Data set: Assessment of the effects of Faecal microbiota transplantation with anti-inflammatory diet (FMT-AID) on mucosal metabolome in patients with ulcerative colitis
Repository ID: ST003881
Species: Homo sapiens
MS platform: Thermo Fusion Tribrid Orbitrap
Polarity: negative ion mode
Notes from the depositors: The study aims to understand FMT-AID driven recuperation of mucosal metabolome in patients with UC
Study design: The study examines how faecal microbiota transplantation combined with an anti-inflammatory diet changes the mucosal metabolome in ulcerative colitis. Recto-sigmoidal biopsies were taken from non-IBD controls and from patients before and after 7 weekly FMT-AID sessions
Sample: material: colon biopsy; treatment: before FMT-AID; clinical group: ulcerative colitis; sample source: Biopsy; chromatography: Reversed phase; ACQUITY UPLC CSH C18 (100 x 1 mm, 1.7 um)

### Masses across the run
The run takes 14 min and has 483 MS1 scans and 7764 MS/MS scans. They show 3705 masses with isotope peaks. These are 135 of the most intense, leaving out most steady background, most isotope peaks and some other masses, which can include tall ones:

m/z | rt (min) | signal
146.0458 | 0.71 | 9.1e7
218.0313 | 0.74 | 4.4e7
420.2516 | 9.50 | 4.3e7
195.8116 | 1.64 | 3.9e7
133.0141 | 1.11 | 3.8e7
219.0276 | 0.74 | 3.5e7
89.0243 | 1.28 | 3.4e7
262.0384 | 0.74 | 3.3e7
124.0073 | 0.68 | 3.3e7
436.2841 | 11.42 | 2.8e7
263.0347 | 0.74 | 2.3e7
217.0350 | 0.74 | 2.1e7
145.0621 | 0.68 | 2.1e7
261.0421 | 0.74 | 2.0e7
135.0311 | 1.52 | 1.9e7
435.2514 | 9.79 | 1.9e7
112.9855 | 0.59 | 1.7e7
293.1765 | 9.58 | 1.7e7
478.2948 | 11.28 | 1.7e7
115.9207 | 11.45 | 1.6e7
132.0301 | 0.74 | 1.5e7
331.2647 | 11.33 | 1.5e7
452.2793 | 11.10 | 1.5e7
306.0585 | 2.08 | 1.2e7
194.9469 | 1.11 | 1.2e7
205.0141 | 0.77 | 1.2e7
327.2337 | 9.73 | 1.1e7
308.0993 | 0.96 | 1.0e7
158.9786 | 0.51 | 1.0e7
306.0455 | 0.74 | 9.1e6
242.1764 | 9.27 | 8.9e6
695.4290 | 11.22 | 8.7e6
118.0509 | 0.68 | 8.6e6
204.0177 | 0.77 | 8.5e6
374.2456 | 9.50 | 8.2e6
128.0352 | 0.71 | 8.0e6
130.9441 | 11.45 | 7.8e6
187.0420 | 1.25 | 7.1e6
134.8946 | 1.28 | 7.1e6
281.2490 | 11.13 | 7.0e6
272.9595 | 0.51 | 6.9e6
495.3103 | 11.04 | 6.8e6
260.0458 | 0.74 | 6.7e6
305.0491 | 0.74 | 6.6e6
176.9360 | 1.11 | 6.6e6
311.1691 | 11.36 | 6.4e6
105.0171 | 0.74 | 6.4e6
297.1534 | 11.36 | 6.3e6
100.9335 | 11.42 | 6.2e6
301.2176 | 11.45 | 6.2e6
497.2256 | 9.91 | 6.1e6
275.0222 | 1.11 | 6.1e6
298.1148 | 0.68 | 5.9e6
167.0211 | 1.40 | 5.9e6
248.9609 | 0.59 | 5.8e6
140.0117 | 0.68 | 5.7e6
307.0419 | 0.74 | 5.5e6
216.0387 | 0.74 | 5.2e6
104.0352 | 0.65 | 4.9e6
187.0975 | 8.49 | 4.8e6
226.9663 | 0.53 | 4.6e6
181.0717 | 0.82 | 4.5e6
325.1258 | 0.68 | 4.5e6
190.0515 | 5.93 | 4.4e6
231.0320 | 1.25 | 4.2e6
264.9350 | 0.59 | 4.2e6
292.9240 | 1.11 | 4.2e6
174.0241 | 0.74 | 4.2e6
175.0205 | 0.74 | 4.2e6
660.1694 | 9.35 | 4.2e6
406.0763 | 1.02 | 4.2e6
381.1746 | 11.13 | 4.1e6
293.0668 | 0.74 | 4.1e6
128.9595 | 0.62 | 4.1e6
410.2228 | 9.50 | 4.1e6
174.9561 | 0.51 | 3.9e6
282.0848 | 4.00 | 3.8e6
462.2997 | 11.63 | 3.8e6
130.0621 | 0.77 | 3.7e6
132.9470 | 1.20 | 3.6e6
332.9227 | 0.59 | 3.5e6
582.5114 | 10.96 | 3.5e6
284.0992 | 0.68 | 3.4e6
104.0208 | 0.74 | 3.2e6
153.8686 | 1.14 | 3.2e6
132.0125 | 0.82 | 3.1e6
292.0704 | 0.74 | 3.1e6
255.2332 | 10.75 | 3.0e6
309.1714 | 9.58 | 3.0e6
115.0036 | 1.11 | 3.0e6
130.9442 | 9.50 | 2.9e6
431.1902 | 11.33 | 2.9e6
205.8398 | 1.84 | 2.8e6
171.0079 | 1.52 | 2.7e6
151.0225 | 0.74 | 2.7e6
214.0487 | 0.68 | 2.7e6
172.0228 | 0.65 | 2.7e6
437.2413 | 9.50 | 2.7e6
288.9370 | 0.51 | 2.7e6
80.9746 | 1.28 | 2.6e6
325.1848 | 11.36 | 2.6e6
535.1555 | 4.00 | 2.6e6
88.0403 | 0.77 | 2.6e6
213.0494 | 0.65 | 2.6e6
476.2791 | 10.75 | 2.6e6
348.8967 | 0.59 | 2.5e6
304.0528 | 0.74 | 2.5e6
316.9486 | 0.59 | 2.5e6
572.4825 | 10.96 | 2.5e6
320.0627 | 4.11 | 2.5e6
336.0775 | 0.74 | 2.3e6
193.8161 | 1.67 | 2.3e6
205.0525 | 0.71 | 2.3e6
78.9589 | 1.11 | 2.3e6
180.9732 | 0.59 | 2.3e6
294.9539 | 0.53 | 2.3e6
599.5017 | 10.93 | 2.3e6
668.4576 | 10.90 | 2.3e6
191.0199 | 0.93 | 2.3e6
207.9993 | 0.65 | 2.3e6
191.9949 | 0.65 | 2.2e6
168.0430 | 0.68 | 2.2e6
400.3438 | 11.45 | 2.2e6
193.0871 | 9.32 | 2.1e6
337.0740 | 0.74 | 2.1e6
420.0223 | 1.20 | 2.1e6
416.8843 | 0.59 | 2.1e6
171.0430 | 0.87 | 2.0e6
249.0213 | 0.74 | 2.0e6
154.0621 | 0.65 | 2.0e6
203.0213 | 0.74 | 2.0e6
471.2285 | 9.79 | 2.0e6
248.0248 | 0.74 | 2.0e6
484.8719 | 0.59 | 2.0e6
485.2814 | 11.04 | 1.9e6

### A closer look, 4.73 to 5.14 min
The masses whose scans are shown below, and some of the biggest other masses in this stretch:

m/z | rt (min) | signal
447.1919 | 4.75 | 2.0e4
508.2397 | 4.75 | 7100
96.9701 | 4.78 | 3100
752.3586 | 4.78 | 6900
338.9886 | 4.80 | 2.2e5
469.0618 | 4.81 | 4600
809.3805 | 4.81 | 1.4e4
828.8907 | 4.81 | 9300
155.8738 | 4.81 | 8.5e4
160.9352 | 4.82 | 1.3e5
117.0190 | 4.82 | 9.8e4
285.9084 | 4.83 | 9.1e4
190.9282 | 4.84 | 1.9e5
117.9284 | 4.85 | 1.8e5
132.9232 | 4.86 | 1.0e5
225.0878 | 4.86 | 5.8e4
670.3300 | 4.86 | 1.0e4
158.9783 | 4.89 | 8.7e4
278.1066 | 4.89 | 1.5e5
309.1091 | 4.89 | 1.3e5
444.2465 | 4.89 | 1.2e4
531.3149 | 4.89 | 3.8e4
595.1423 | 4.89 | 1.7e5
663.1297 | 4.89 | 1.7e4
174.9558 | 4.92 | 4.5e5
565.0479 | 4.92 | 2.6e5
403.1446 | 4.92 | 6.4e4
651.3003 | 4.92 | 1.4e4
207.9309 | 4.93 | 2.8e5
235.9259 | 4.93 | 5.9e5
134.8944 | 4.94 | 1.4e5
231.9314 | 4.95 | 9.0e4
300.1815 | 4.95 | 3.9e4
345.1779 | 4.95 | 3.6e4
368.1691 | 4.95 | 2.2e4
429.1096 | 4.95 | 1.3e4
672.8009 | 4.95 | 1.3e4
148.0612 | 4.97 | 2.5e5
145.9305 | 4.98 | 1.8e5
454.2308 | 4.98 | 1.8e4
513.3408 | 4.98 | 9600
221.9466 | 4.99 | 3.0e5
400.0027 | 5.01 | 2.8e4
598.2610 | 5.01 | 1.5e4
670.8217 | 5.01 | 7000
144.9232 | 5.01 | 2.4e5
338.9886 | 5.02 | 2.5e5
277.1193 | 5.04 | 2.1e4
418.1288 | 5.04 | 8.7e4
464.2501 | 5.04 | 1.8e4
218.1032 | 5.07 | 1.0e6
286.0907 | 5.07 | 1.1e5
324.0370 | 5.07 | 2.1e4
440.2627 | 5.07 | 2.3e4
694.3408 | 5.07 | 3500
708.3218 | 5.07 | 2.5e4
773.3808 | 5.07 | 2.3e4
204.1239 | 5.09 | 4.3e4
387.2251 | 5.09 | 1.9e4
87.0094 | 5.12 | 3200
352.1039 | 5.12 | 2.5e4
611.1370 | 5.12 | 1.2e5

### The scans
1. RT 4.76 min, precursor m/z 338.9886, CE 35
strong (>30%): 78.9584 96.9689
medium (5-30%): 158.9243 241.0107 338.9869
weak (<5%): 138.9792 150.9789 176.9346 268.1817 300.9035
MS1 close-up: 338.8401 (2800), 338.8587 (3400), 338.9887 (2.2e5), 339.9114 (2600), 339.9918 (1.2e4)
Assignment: Ion C6H13O12P2-, likely [M-H]- of C6H14O12P2; structure open. (p = 0.99).
Peak assignments:
  338.9869 = C6H13O12P2- precursor
  241.0107 = C6H10O8P- (loss of H3PO4)
  138.9792 = C2H4O5P-
  96.9689 = H2O4P-
  78.9584 = O3P-

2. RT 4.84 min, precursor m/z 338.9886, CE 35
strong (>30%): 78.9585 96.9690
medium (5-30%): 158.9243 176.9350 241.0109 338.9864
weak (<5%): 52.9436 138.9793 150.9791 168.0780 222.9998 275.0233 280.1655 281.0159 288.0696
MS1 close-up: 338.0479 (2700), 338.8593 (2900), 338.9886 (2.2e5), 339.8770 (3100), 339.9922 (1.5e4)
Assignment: Ion C6H13O12P2-, likely [M-H]- of C6H14O12P2; structure open. (p = 0.99). Class: Organooxygen compounds.
Peak assignments:
  338.9864 = C6H13O12P2- precursor
  241.0109 = C6H10O8P- (loss of H3PO4)
  150.9791 = C3H4O5P-
  138.9793 = C2H4O5P-
  96.9690 = H2O4P-
  78.9585 = O3P-

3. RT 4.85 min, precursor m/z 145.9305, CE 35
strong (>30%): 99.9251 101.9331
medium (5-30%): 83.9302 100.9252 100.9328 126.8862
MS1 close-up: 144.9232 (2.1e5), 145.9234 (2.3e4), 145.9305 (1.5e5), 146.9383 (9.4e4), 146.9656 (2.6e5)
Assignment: Reads as inorganic or metal-containing ion. (p = 0.80)

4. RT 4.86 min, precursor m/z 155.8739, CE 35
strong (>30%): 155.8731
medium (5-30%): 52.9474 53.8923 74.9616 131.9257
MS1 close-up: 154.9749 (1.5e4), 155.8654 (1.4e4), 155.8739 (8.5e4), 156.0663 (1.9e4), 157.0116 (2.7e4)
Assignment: Reads as inorganic or metal-containing ion. (p = 0.65)

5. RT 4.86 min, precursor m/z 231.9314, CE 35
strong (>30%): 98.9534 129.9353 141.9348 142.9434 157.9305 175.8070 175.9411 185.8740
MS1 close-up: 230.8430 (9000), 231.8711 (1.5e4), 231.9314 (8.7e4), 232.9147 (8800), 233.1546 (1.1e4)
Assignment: Reads as inorganic or metal-containing ion. (p = 0.80)

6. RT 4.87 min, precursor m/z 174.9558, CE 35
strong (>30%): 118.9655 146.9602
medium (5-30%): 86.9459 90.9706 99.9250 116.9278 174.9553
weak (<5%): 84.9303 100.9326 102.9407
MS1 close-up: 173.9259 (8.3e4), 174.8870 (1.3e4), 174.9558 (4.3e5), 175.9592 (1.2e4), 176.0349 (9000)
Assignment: Probably not a sample metabolite as such: calcium adduct ion, CaC3H3O6-. (p = 0.89)

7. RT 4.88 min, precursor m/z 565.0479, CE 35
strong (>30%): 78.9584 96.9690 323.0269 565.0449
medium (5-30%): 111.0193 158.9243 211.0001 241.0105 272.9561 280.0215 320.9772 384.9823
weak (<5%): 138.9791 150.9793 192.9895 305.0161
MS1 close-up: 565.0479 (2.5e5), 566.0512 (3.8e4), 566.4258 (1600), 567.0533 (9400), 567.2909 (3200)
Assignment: Neutral formula C15H24N2O17P2 ([M-H]-); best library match Uridine diphosphate glucose, SMILES O=c1nc(O)ccn1C1OC(COP(=O)(O)OP(=O)(O)OC2OC(CO)C(O)C(O)C2O)C(O)C1O. Isomers are not excluded.
Peak assignments:
  565.0449 = C15H23N2O17P2- precursor
  384.9823 = C9H11N2O11P2-
  323.0269 = C9H12N2O9P-
  320.9772 = C6H11O11P2-
  305.0161 = C9H10N2O8P-
  280.0215 = C8H11NO8P-
  241.0105 = C6H10O8P-
  211.0001 = C5H8O7P-
  192.9895 = C5H6O6P-
  150.9793 = C3H4O5P-
  138.9791 = C2H4O5P-
  111.0193 = C4H3N2O2-
  96.9690 = H2O4P-
  78.9584 = O3P-

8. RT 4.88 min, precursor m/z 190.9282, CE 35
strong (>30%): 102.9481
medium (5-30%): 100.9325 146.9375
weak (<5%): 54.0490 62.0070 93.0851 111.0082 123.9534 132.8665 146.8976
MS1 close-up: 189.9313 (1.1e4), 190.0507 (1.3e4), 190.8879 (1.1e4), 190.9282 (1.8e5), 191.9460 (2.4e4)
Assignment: Reads as inorganic or metal-containing ion. (p = 0.80)

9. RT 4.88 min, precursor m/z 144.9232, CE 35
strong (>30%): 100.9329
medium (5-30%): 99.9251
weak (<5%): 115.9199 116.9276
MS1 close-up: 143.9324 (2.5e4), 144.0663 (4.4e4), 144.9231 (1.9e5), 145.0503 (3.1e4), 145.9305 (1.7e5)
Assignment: Reads as inorganic or metal-containing ion. (p = 0.80)

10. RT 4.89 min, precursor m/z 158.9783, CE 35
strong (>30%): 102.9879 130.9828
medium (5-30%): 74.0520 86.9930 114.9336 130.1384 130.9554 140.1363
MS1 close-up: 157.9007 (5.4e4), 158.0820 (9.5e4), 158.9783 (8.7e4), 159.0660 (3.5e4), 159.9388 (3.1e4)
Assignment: Probably not a sample metabolite as such: magnesium adduct ion, MgC3H3O6-. (p = 0.86)

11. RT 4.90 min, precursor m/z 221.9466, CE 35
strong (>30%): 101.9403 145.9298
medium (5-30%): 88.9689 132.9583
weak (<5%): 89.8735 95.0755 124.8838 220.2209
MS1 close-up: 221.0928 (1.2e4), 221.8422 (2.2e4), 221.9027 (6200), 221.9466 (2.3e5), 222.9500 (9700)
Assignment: Reads as inorganic or metal-containing ion. (p = 0.80)

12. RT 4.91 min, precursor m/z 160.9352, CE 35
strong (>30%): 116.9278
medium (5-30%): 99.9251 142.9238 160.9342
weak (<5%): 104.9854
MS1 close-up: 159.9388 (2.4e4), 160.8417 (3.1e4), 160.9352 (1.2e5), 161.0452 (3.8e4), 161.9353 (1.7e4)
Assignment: Reads as inorganic or metal-containing ion. (p = 0.80)

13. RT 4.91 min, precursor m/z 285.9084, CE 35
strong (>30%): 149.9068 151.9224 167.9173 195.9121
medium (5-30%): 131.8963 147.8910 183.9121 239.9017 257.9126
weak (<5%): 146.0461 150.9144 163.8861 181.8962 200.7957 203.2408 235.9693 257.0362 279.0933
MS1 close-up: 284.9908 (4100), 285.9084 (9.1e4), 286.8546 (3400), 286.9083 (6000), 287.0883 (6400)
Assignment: Reads as inorganic or metal-containing ion. (p = 0.80)

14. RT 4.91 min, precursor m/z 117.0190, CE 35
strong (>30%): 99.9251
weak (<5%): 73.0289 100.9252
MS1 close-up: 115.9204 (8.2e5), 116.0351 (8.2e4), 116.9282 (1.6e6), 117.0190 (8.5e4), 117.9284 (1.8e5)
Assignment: Ion formula C4H5O4-; adduct and structure open. The spectrum may be mixed.

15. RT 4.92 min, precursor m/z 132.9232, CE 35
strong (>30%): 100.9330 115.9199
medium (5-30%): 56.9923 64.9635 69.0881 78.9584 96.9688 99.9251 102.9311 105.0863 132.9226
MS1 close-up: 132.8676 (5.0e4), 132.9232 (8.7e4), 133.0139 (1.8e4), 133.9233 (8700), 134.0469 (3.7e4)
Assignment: Reads as inorganic or metal-containing ion. (p = 0.80) The spectrum may be mixed.

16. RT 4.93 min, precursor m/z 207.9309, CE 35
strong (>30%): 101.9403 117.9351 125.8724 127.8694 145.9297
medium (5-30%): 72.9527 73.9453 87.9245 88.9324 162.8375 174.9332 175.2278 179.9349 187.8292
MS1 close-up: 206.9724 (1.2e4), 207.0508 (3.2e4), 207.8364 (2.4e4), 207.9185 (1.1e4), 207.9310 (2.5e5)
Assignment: Reads as inorganic or metal-containing ion. (p = 0.80)

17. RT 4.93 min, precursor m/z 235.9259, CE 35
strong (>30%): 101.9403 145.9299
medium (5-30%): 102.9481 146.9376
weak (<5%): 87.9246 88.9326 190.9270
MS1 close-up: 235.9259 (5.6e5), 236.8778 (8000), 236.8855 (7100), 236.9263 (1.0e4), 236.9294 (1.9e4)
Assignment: Reads as inorganic or metal-containing ion. (p = 0.80)

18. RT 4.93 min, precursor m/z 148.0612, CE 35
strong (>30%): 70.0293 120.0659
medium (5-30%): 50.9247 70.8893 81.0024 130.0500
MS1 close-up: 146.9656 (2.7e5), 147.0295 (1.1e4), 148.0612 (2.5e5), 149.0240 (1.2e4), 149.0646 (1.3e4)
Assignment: Tentative composition C5H10NO4-. (p = 0.64).
Structure candidates for C5H11NO4 [M-H]-, most likely first:
  19% N-[1,3-dihydroxy-2-(hydroxymethyl)propan-2-yl]formamide, O=CNC(CO)(CO)CO
  4% N-(2,3,4-trihydroxybutyl)formamide, O=CNCC(O)C(O)CO
  77% not listed
Peak assignments:
  130.0500 = C5H8NO3- (loss of H2O)
  120.0659 = C4H10NO3- (loss of CO)
  70.0293 = C3H4NO- (loss of C2H6O3)

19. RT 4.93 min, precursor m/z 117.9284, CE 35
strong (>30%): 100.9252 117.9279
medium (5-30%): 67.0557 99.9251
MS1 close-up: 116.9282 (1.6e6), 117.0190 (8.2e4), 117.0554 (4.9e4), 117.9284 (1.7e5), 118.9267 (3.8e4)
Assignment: Reads as inorganic or metal-containing ion. This scan alone may not settle the call. (p = 0.78)

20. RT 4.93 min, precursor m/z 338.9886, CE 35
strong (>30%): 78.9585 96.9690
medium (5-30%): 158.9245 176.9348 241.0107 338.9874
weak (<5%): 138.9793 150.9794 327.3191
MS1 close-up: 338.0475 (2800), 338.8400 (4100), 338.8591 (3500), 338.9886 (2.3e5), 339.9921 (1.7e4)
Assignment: Ion C6H13O12P2-, likely [M-H]- of C6H14O12P2; structure open. (p = 0.99).
Peak assignments:
  338.9874 = C6H13O12P2- precursor
  241.0107 = C6H10O8P- (loss of H3PO4)
  150.9794 = C3H4O5P-
  96.9690 = H2O4P-
  78.9585 = O3P-

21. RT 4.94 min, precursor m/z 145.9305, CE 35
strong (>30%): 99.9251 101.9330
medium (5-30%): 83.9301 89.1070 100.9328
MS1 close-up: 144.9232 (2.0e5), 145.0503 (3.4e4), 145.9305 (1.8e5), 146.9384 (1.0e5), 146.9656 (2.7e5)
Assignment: Reads as inorganic or metal-containing ion. (p = 0.80)

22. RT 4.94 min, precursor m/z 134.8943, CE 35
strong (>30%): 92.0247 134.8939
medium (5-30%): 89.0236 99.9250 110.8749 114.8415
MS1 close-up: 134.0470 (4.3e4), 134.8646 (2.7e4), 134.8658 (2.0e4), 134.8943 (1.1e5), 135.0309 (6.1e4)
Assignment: No confident formula. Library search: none. The spectrum may be mixed.

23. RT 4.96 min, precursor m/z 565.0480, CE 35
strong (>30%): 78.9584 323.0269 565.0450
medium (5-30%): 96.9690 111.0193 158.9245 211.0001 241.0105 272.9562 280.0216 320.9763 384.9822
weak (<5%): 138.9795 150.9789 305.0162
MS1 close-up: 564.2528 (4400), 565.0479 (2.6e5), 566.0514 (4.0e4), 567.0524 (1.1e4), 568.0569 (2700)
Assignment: Neutral formula C15H24N2O17P2 ([M-H]-); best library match Uridine diphosphate glucose, SMILES O=c1nc(O)ccn1C1OC(COP(=O)(O)OP(=O)(O)OC2OC(CO)C(O)C(O)C2O)C(O)C1O. No standard was run, so an isomer is possible.
Peak assignments:
  565.0450 = C15H23N2O17P2- precursor
  384.9822 = C9H11N2O11P2-
  323.0269 = C9H12N2O9P-
  320.9763 = C6H11O11P2-
  305.0162 = C9H10N2O8P-
  280.0216 = C8H11NO8P-
  241.0105 = C6H10O8P-
  211.0001 = C5H8O7P-
  150.9789 = C3H4O5P-
  138.9795 = C2H4O5P-
  111.0193 = C4H3N2O2-
  96.9690 = H2O4P-
  78.9584 = O3P-

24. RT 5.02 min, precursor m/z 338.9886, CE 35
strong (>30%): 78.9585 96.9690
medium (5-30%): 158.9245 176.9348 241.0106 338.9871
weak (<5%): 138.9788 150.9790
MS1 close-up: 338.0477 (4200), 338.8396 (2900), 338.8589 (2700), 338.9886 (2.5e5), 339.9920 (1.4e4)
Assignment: Ion C6H13O12P2-, likely [M-H]- of C6H14O12P2; structure open. (p = 0.99). Class: Organooxygen compounds.
Peak assignments:
  338.9871 = C6H13O12P2- precursor
  241.0106 = C6H10O8P- (loss of H3PO4)
  96.9690 = H2O4P-
  78.9585 = O3P-

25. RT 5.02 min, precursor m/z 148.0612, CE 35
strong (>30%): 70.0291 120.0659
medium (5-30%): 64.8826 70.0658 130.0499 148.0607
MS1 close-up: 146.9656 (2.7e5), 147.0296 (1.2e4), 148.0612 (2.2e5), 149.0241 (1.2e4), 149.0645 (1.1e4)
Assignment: Tentative composition C5H10NO4-. (p = 0.78).
Structure candidates for C5H11NO4 [M-H]-, most likely first:
  36% N-[1,3-dihydroxy-2-(hydroxymethyl)propan-2-yl]formamide, O=CNC(CO)(CO)CO
  10% N-(2,3,4-trihydroxybutyl)formamide, O=CNCC(O)C(O)CO
  4% N-(1,3,4-trihydroxybutan-2-yl)formamide, O=CNC(CO)C(O)CO
  50% not listed
Peak assignments:
  148.0607 = C5H10NO4- precursor
  130.0499 = C5H8NO3- (loss of H2O)
  120.0659 = C4H10NO3- (loss of CO)
  70.0658 = C4H8N- (loss of CH2O4)
  70.0291 = C3H4NO- (loss of C2H6O3)

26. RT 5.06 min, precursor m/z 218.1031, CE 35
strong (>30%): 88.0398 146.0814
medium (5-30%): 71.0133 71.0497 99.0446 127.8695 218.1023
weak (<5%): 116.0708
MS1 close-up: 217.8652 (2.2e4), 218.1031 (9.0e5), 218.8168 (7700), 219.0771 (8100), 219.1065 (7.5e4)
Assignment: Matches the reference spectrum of pantothenic acid. Formula C9H17NO5, ion [M-H]-, structure CC(C)(CO)C(O)C(=O)NCCC(=O)O.
Peak assignments:
  218.1023 = C9H16NO5- precursor
  146.0814 = C6H12NO3- (piece *NC(=O)C(O)C(C)(C)CO)
  116.0708 = C5H10NO2-
  99.0446 = C5H7O2-
  88.0398 = C3H6NO2-
  71.0497 = C4H7O- (piece *C(C)(C)CO)
  71.0133 = C3H3O2-

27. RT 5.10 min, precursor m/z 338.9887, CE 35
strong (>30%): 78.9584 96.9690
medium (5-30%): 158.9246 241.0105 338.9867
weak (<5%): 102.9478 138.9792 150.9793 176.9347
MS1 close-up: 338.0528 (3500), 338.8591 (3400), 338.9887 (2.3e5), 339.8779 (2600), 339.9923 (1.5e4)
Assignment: Ion C6H13O12P2-, likely [M-H]- of C6H14O12P2; structure open. (p = 0.99).
Peak assignments:
  338.9867 = C6H13O12P2- precursor
  241.0105 = C6H10O8P- (loss of H3PO4)
  150.9793 = C3H4O5P-
  96.9690 = H2O4P-
  78.9584 = O3P-

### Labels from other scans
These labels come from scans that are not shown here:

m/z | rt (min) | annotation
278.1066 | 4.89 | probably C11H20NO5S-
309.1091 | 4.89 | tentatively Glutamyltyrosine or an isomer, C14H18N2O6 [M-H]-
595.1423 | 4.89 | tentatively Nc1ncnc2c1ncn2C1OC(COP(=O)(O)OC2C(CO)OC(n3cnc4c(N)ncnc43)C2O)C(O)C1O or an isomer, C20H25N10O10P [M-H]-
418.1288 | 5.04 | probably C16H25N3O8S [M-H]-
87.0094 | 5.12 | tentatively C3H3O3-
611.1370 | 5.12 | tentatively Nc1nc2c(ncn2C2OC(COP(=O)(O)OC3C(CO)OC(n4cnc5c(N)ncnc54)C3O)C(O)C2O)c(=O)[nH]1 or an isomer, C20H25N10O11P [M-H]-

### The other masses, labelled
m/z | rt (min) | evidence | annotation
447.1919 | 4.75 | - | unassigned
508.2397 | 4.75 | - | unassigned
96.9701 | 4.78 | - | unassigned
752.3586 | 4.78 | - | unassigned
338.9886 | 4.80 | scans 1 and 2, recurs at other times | probably C6H14O12P2 [M-H]- (perhaps background, or a peak's tail)
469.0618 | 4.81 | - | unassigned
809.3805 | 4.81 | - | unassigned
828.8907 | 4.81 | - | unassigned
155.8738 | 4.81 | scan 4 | probably an inorganic or metal-containing ion
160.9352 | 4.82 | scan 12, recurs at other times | probably an inorganic or metal-containing ion (perhaps background, or a peak's tail)
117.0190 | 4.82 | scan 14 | probably C4H5O4- (the spectrum may be mixed)
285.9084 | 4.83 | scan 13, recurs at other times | probably an inorganic or metal-containing ion (perhaps background, or a peak's tail)
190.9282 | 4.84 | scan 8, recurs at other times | probably an inorganic or metal-containing ion (perhaps background, or a peak's tail)
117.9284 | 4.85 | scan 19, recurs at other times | probably an inorganic or metal-containing ion (perhaps background, or a peak's tail)
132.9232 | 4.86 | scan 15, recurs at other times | probably an inorganic or metal-containing ion (perhaps background, or a peak's tail)
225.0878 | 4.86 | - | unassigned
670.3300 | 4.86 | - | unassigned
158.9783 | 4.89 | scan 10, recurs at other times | probably a magnesium adduct ion (perhaps background, or a peak's tail)
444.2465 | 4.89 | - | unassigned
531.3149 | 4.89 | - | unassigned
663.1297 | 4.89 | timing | probably [M-H+HCOONa]- of the molecule that gives 595.1423 (C20H25N10O10P)
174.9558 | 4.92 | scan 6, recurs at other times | probably a calcium adduct ion (perhaps background, or a peak's tail)
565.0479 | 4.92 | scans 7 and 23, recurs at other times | putatively Uridine diphosphate glucose or an isomer, C15H24N2O17P2 [M-H]- (perhaps background, or a peak's tail)
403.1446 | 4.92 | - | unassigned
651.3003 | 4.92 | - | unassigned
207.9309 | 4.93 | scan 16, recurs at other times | probably an inorganic or metal-containing ion (perhaps background, or a peak's tail)
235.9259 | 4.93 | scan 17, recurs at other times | probably an inorganic or metal-containing ion (perhaps background, or a peak's tail)
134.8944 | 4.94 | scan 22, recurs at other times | unassigned (perhaps background, or a peak's tail)
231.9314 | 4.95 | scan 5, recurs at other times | probably an inorganic or metal-containing ion (perhaps background, or a peak's tail)
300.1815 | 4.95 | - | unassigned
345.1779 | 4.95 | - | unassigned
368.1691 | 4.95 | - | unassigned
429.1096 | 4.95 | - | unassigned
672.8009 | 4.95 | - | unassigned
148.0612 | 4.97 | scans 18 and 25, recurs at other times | tentatively C5H10NO4- (perhaps background, or a peak's tail)
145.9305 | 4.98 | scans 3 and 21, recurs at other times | probably an inorganic or metal-containing ion (perhaps background, or a peak's tail)
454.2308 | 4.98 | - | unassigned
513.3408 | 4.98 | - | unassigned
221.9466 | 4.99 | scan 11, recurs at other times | probably an inorganic or metal-containing ion (perhaps background, or a peak's tail)
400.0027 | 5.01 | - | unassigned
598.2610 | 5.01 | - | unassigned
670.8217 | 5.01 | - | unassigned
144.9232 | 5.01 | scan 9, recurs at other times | probably an inorganic or metal-containing ion (perhaps background, or a peak's tail)
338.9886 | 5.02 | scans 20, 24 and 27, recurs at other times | probably C6H14O12P2 [M-H]- (perhaps background, or a peak's tail)
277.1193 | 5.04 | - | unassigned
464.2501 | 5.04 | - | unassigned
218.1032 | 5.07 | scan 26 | putatively pantothenic acid, C9H17NO5 [M-H]-
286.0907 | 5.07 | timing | probably [M-H+HCOONa]- of the molecule that gives 218.1032 (putatively pantothenic acid)
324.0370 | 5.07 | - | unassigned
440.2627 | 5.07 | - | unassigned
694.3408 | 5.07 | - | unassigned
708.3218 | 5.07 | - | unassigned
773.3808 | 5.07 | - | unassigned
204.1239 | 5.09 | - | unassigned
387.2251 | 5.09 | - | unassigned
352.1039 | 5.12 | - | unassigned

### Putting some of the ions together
- At 4.89 min, 2 masses probably come from one molecule, tentatively Nc1ncnc2c1ncn2C1OC(COP(=O)(O)OC2C(CO)OC(n3cnc4c(N)ncnc43)C2O)C(O)C1O or an isomer (C20H25N10O10P): 595.1423 [M-H]- and 663.1297 [M-H+HCOONa]-.
- At 5.07 min, 2 masses probably come from one molecule, putatively pantothenic acid (C9H17NO5): 218.1032 [M-H]- and 286.0907 [M-H+HCOONa]-.